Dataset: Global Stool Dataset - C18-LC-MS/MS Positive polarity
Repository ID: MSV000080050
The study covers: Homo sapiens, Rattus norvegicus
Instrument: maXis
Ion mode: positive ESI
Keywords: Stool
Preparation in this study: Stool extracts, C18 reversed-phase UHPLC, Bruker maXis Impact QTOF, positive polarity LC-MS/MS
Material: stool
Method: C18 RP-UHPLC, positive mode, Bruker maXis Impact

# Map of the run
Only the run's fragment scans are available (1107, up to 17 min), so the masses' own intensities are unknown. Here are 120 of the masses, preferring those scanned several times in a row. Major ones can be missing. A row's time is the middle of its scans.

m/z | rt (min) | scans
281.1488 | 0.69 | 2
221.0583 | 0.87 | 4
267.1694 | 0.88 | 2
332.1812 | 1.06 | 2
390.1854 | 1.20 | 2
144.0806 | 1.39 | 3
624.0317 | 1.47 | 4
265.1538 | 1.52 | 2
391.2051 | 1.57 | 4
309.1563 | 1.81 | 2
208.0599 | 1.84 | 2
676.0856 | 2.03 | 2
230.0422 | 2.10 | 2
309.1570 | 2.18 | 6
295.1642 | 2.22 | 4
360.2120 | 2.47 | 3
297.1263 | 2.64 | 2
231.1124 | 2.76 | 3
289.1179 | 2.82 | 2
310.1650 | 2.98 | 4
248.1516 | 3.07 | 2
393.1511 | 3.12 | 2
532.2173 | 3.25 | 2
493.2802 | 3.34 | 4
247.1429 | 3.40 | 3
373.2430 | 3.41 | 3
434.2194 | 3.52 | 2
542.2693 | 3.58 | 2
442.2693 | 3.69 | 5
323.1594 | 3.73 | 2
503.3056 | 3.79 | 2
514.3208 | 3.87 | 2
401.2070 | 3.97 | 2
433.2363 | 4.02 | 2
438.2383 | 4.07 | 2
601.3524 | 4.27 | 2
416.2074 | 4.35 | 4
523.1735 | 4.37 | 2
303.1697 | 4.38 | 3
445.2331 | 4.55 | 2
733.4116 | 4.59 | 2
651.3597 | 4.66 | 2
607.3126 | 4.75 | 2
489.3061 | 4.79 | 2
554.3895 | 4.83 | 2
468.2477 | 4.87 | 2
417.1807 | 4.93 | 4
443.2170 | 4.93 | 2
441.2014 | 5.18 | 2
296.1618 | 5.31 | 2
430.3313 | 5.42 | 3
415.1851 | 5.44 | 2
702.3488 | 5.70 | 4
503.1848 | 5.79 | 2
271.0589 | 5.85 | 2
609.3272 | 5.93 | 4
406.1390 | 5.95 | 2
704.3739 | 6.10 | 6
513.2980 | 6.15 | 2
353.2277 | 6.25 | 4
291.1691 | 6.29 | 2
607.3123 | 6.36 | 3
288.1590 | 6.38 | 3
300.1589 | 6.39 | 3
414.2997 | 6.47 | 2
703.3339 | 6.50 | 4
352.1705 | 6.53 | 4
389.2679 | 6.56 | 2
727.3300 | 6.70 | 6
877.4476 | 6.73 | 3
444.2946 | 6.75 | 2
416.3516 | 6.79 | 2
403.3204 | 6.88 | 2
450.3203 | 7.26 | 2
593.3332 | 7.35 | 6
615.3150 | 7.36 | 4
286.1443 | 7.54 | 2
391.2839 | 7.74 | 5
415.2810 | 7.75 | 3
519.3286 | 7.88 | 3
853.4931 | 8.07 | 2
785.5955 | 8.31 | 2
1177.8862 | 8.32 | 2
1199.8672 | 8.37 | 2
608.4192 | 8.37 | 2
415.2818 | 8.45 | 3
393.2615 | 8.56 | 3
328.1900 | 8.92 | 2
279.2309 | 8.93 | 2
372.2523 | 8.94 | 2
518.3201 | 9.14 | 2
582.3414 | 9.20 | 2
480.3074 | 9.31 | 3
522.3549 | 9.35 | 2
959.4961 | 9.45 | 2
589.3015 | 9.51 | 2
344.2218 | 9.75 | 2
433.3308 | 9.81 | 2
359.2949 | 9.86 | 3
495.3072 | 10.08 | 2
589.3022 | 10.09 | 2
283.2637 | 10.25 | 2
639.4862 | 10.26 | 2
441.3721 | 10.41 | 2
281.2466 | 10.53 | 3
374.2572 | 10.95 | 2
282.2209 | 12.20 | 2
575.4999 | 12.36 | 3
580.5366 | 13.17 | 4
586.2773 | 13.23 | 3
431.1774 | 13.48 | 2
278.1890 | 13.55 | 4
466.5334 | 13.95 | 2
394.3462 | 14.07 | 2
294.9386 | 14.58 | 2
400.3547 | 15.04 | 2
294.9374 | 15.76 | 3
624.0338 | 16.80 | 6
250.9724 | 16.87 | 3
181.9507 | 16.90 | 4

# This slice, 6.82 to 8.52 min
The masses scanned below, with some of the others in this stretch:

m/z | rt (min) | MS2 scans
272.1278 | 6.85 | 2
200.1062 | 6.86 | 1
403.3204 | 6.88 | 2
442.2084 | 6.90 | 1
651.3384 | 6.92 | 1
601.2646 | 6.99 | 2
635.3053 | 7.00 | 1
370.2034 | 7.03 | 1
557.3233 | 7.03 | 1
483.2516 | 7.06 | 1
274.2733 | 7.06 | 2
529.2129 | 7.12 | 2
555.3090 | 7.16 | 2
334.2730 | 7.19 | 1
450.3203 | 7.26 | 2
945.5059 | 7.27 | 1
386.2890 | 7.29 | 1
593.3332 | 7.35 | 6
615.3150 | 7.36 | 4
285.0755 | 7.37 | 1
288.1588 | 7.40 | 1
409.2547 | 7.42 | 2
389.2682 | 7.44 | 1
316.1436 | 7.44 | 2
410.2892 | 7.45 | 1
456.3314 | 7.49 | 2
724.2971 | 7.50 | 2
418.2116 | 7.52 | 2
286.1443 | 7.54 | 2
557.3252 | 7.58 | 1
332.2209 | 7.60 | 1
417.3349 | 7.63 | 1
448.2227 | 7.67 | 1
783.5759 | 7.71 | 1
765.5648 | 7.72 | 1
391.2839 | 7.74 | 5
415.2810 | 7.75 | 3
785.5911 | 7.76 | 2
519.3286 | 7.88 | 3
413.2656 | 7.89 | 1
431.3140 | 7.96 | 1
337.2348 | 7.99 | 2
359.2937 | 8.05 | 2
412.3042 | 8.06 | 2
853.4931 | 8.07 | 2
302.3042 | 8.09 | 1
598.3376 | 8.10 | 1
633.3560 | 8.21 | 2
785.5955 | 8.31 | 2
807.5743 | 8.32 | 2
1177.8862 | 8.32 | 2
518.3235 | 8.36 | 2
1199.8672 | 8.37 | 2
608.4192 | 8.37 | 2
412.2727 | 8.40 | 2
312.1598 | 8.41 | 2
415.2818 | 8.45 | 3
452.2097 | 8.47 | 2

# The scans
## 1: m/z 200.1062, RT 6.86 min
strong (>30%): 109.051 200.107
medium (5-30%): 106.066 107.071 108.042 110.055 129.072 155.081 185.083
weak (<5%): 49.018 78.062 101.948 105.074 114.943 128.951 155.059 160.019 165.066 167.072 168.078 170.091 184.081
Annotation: C13H14NO+; most likely C13H13NO as [M+H]+. No structure assigned. Likely class: Benzene and substituted derivatives. A better scan would help confirm this.
Annotated peaks:
109.051 C6H7NO+•
185.083 C12H11NO+•
200.107 C13H14NO+ (precursor)

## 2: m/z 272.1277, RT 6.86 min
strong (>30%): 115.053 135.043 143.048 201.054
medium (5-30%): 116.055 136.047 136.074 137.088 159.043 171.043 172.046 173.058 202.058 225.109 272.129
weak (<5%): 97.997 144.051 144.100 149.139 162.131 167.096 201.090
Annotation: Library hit: Piperyline; C16H17NO3; [M+H]+; O=C(C=CC=Cc1ccc2c(c1)OCO2)N1CCCC1. Compound class: Organoheterocyclic compounds > Benzodioxoles.
Annotated peaks:
115.053 C9H7+
135.043 C8H7O2+
143.048 C10H7O+
159.043 C10H7O2+
171.043 C11H7O2+
201.054 C12H9O3+ (*C(=O)C=CC=Cc1ccc2c(c1)OCO2)
272.129 C16H18NO3+ (precursor)

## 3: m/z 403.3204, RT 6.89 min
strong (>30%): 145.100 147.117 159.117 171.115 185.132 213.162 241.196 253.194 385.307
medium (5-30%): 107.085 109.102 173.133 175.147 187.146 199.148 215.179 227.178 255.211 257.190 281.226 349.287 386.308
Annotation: Ion formula C26H43O3+; adduct and structure open. A better scan would help confirm this.

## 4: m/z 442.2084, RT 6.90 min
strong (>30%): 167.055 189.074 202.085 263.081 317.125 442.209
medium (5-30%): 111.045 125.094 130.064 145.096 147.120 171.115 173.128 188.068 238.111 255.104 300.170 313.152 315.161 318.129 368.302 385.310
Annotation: Tentative composition C25H29N3NaO3+. A better scan would help confirm this.
Annotated peaks:
125.094 C6H14NaO+
130.064 C9H8N+
145.096 C6H13N2O2+
173.128 C8H17N2O2+
188.068 C9H11NNaO2+
202.085 C12H12NO2+
255.104 C19H13N+•
263.081 C16H11N2O2+
300.170 C17H22N3O2+
313.152 C16H22N2NaO3+
315.161 C22H21NO+•
317.125 C18H18N2NaO2+
442.209 C25H29N3NaO3+ (precursor)

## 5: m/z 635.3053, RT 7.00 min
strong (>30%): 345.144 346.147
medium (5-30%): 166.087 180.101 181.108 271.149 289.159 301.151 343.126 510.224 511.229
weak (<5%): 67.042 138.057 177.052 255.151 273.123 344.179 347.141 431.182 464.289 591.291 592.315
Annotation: C34H43N4O8+; most likely C34H42N4O8 as [M+H]+. No structure assigned.
Annotated peaks:
180.101 C10H14NO2+
181.108 C8H13N4O+
271.149 C9H23N2O7+
273.123 C15H17N2O3+
289.159 C21H21O+
344.179 C15H26N3O6+
345.144 C18H21N2O5+
347.141 C26H19O+
464.289 C28H38N3O3+

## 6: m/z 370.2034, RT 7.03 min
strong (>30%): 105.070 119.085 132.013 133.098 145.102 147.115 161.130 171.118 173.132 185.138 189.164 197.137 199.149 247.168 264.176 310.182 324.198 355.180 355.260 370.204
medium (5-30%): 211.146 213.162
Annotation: Tentative composition C19H32NO4S+. A better scan would help confirm this.

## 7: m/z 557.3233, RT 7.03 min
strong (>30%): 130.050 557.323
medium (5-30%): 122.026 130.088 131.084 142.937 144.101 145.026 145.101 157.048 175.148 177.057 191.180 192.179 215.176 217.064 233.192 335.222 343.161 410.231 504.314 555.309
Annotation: Low-mass fragments fit 145.101 C11H13+, 144.101 C7H14NO2+, 130.050 C5H8NO3+. No formula scored well. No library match.

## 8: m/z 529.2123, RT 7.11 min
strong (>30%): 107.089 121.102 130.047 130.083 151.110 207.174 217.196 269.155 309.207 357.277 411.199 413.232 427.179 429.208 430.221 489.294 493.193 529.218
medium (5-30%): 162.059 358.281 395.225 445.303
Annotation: No formula scored well. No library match.

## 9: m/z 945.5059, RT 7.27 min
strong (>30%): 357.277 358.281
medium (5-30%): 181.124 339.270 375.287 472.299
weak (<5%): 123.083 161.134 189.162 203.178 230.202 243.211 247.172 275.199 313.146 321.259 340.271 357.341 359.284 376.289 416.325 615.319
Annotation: Ion formula C48H81O14S2+; adduct and structure open. Likely class: Steroids and steroid derivatives.
Annotated peaks:
247.172 C13H27O2S+
321.259 C21H37S+
339.270 C21H39OS+
357.277 C24H37O2+
375.287 C24H39O3+
Chance of each structure for C24H40O7S [2M+H]+:
13% Ursodeoxycholic acid 3-sulfate, CC(CCC(=O)O)C1CCC2C3C(O)CC4CC(OS(=O)(=O)O)CCC4(C)C3CCC12C
12% CC(CCC(=O)O)C1CCC2C3CCC4CC(OS(=O)(=O)O)CCC4(C)C3CC(O)C12C
6% deoxycholic acid 12-sulfate, CC(CCC(=O)O)C1CCC2C3CCC4CC(O)CCC4(C)C3CC(OS(=O)(=O)O)C12C
4% Chenodeoxycholic acid sulfate, CC(CCC(=O)O)C1CCC2C3C(OS(=O)(=O)O)CC4CC(O)CCC4(C)C3CCC12C
65% other

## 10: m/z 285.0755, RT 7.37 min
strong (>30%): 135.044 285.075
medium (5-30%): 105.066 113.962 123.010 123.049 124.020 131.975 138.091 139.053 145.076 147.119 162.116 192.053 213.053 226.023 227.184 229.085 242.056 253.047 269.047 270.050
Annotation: Ion formula C16H13O5+; adduct and structure open.
Annotated peaks:
135.044 C8H7O2+
213.053 C13H9O3+
229.085 C14H13O3+
242.056 C14H10O4+•
270.050 C15H10O5+•
285.075 C16H13O5+ (precursor)
Chance of each structure for C16H12O5 [M+H]+:
11% biochanin A, COc1ccc(-c2coc3cc(O)cc(O)c3c2=O)cc1
89% other

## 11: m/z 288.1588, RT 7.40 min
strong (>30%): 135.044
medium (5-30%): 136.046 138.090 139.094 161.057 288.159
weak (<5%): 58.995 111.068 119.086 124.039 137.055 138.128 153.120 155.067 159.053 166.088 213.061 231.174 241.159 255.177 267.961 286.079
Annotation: [M+H]+ of C17H21NO3; best candidate, uncertain: Piperanine, O=C(C=CCCc1ccc2c(c1)OCO2)N1CCCCC1. A better scan would help confirm this.
Annotated peaks:
124.039 C6H6NO2+
135.044 C8H7O2+
138.090 C8H12NO+
288.159 C17H22NO3+ (precursor)
Chance of each structure for C17H21NO3 [M+H]+:
54% Piperanine, O=C(C=CCCc1ccc2c(c1)OCO2)N1CCCCC1
46% other

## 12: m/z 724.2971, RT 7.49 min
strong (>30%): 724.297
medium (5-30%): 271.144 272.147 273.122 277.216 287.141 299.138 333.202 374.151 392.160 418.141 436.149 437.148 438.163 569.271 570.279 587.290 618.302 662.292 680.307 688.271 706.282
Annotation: Losses from the precursor: CO2 to 680.307. No formula scored well. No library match.

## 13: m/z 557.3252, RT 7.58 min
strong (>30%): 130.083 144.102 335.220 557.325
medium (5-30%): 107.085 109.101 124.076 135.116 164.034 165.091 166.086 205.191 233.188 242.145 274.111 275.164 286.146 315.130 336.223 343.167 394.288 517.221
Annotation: Low-mass fragments fit 144.102 C7H14NO2+, 109.101 C8H13+, 107.085 C8H11+. No formula scored well. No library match.

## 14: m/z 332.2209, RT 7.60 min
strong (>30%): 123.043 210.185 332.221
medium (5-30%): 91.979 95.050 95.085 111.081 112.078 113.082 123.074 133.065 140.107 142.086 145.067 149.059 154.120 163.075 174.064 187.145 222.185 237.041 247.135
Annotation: Tentative composition C20H30NO3+.
Annotated peaks:
95.085 C7H11+
111.081 C7H11O+
123.043 C7H7O2+
133.065 C9H9O+
140.107 C8H14NO+
142.086 C7H12NO2+
149.059 C9H9O2+
163.075 C10H11O2+
210.185 C13H24NO+
222.185 C14H24NO+
332.221 C20H30NO3+ (precursor)

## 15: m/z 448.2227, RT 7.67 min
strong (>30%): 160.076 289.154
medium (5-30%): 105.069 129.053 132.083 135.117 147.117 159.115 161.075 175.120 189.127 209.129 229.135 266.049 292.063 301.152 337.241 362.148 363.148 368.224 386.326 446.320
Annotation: Tentative composition C26H30N3O4+.
Annotated peaks:
105.069 C8H9+
135.117 C10H15+
147.117 C11H15+
160.076 C10H10NO+
189.127 C13H17O+
289.154 C16H21N2O3+
362.148 C21H20N3O3+
363.148 C25H19N2O+

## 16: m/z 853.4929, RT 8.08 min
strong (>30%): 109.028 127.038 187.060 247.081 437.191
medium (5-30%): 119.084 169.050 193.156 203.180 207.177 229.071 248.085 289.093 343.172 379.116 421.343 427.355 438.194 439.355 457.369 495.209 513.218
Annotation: C45H73O15+; most likely C45H72O15 as [M+H]+. No structure assigned.
Annotated peaks:
109.028 C6H5O2+
119.084 C9H11+
127.038 C6H7O3+
169.050 C8H9O4+
187.060 C8H11O5+
247.081 C10H15O7+
379.116 C22H19O6+
427.355 C29H47O2+
439.355 C30H47O2+
513.218 C21H37O14+

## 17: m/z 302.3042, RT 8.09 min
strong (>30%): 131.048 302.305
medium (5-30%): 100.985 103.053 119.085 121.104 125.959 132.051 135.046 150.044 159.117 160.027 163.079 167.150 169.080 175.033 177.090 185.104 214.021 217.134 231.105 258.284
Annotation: Tentative composition C18H40NO2+.

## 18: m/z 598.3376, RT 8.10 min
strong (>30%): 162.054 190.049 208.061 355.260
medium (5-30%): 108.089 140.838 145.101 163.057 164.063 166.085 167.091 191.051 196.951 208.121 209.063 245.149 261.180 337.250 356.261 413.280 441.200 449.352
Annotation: Low-mass fragments fit 167.091 C6H15O5+, 145.101 C11H13+. No formula scored well. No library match.

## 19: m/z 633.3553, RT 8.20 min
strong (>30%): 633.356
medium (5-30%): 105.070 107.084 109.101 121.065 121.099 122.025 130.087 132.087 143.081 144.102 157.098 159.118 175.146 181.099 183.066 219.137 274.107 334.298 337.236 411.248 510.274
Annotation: Low-mass fragments fit 144.102 C7H14NO2+, 143.081 C6H11N2O2+, 121.065 C8H9O+, 109.101 C8H13+, 105.070 C8H9+. No formula scored well. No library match.

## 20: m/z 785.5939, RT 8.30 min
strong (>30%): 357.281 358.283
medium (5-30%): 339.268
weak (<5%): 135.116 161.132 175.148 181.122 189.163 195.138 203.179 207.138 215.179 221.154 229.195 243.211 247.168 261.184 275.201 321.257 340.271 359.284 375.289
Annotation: Ion formula C48H81O8+; adduct and structure open.

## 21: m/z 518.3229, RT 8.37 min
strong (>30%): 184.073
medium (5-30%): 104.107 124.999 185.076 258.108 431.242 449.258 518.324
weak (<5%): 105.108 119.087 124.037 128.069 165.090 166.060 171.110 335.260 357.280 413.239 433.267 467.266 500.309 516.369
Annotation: lysophosphatidylcholine; LPC 18:3; C26H48NO7P; [M+H]+.
Annotated peaks:
104.107 C5H14NO+
124.999 C2H6O4P+
184.073 C5H15NO4P+
518.324 C26H49NO7P+ (precursor)

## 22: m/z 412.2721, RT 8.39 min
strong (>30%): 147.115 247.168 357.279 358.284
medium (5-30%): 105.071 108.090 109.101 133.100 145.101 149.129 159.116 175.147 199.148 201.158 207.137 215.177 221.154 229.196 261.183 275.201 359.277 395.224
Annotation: Low-mass fragments fit 159.116 C12H15+, 145.101 C11H13+, 133.100 C10H13+, 109.101 C8H13+. No formula scored well. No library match.

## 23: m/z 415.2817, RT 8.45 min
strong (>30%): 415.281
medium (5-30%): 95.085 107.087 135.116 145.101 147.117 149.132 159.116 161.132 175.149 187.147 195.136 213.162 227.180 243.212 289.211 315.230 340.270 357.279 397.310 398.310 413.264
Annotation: Ion formula C24H40NaO4+; adduct and structure open.

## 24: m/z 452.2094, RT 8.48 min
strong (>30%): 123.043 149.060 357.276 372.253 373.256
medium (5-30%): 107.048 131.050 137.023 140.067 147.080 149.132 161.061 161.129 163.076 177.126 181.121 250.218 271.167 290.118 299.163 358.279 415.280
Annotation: Tentative composition C23H34NO6S+.
Annotated peaks:
123.043 C7H7O2+
137.023 C7H5O3+
147.080 C10H11O+
149.060 C9H9O2+
149.132 C11H17+
163.076 C10H11O2+
177.126 C12H17O+
299.163 C19H23O3+
372.253 C23H34NO3+
Chance of each structure for C23H30O6S [M+NH4]+:
15% Luseogliflozin, CCOc1ccc(Cc2cc(C3SC(CO)C(O)C(O)C3O)c(OC)cc2C)cc1
85% other

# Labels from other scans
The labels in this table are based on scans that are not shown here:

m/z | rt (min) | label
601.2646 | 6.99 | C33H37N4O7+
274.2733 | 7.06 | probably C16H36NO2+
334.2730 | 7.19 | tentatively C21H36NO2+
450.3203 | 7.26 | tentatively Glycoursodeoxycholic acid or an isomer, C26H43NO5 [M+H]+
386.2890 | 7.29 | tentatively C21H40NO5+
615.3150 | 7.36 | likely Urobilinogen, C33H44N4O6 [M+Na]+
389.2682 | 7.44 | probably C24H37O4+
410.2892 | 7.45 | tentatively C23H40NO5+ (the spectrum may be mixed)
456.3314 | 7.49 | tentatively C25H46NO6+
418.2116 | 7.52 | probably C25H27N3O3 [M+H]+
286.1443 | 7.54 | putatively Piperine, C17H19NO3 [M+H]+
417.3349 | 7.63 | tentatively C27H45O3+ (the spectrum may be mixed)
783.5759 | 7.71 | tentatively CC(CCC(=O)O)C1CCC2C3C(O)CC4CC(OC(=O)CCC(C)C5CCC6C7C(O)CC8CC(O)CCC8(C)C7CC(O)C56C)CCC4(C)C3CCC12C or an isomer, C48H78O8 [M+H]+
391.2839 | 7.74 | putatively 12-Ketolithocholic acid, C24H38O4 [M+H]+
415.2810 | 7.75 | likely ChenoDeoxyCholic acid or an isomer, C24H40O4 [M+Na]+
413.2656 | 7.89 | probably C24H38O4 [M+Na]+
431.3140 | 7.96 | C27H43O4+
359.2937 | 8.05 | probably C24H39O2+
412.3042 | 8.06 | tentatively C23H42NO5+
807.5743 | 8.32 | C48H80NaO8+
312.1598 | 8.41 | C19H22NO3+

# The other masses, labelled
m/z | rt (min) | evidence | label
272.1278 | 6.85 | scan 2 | putatively Piperyline, C16H17NO3 [M+H]+
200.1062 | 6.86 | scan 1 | probably C13H13NO [M+H]+
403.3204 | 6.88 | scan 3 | probably C26H43O3+
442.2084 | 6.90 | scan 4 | tentatively C25H29N3NaO3+
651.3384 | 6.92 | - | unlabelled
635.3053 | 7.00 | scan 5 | probably C34H42N4O8 [M+H]+
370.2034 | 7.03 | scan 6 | tentatively C19H32NO4S+
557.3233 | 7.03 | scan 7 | unlabelled
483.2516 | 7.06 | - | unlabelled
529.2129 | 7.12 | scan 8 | unlabelled
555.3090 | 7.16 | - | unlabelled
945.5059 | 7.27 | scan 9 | C48H81O14S2+
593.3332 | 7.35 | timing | probably [M+H]+ of the molecule that gives 615.3150 (likely Urobilinogen)
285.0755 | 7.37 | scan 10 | C16H13O5+
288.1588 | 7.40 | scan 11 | tentatively Piperanine, C17H21NO3 [M+H]+
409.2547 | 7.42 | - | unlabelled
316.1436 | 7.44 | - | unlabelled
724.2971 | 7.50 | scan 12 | unlabelled
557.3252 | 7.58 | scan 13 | unlabelled
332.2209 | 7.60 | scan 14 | tentatively C20H30NO3+
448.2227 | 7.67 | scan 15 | tentatively C26H30N3O4+
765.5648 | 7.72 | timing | probably [M+H-H2O]+ of the molecule that gives 783.5759 (C48H78O8)
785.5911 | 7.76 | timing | probably [2M+H]+ of the molecule that gives 415.2810 (likely ChenoDeoxyCholic acid or an isomer)
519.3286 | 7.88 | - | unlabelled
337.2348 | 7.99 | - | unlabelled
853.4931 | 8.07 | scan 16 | probably C45H72O15 [M+H]+
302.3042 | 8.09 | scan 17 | tentatively C18H40NO2+
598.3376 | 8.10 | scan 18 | unlabelled
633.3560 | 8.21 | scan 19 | unlabelled
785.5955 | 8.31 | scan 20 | probably C48H81O8+
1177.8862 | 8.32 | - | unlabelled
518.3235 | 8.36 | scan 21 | LPC 18:3, C26H48NO7P [M+H]+
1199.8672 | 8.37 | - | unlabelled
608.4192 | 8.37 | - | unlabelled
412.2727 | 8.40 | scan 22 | unlabelled
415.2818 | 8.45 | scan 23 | probably C24H40NaO4+
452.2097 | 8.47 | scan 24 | tentatively C23H34NO6S+

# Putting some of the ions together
- At 7.36 min, 2 masses probably come from one molecule, likely Urobilinogen (C33H44N4O6): 615.3150 [M+Na]+ and 593.3332 [M+H]+.
- At 7.71 min, 2 masses probably come from one molecule, tentatively CC(CCC(=O)O)C1CCC2C3C(O)CC4CC(OC(=O)CCC(C)C5CCC6C7C(O)CC8CC(O)CCC8(C)C7CC(O)C56C)CCC4(C)C3CCC12C or an isomer (C48H78O8): 783.5759 [M+H]+ and 765.5648 [M+H-H2O]+.
- At 7.75 min, 2 masses probably come from one molecule, likely ChenoDeoxyCholic acid or an isomer (C24H40O4): 415.2810 [M+Na]+ and 785.5911 [2M+H]+.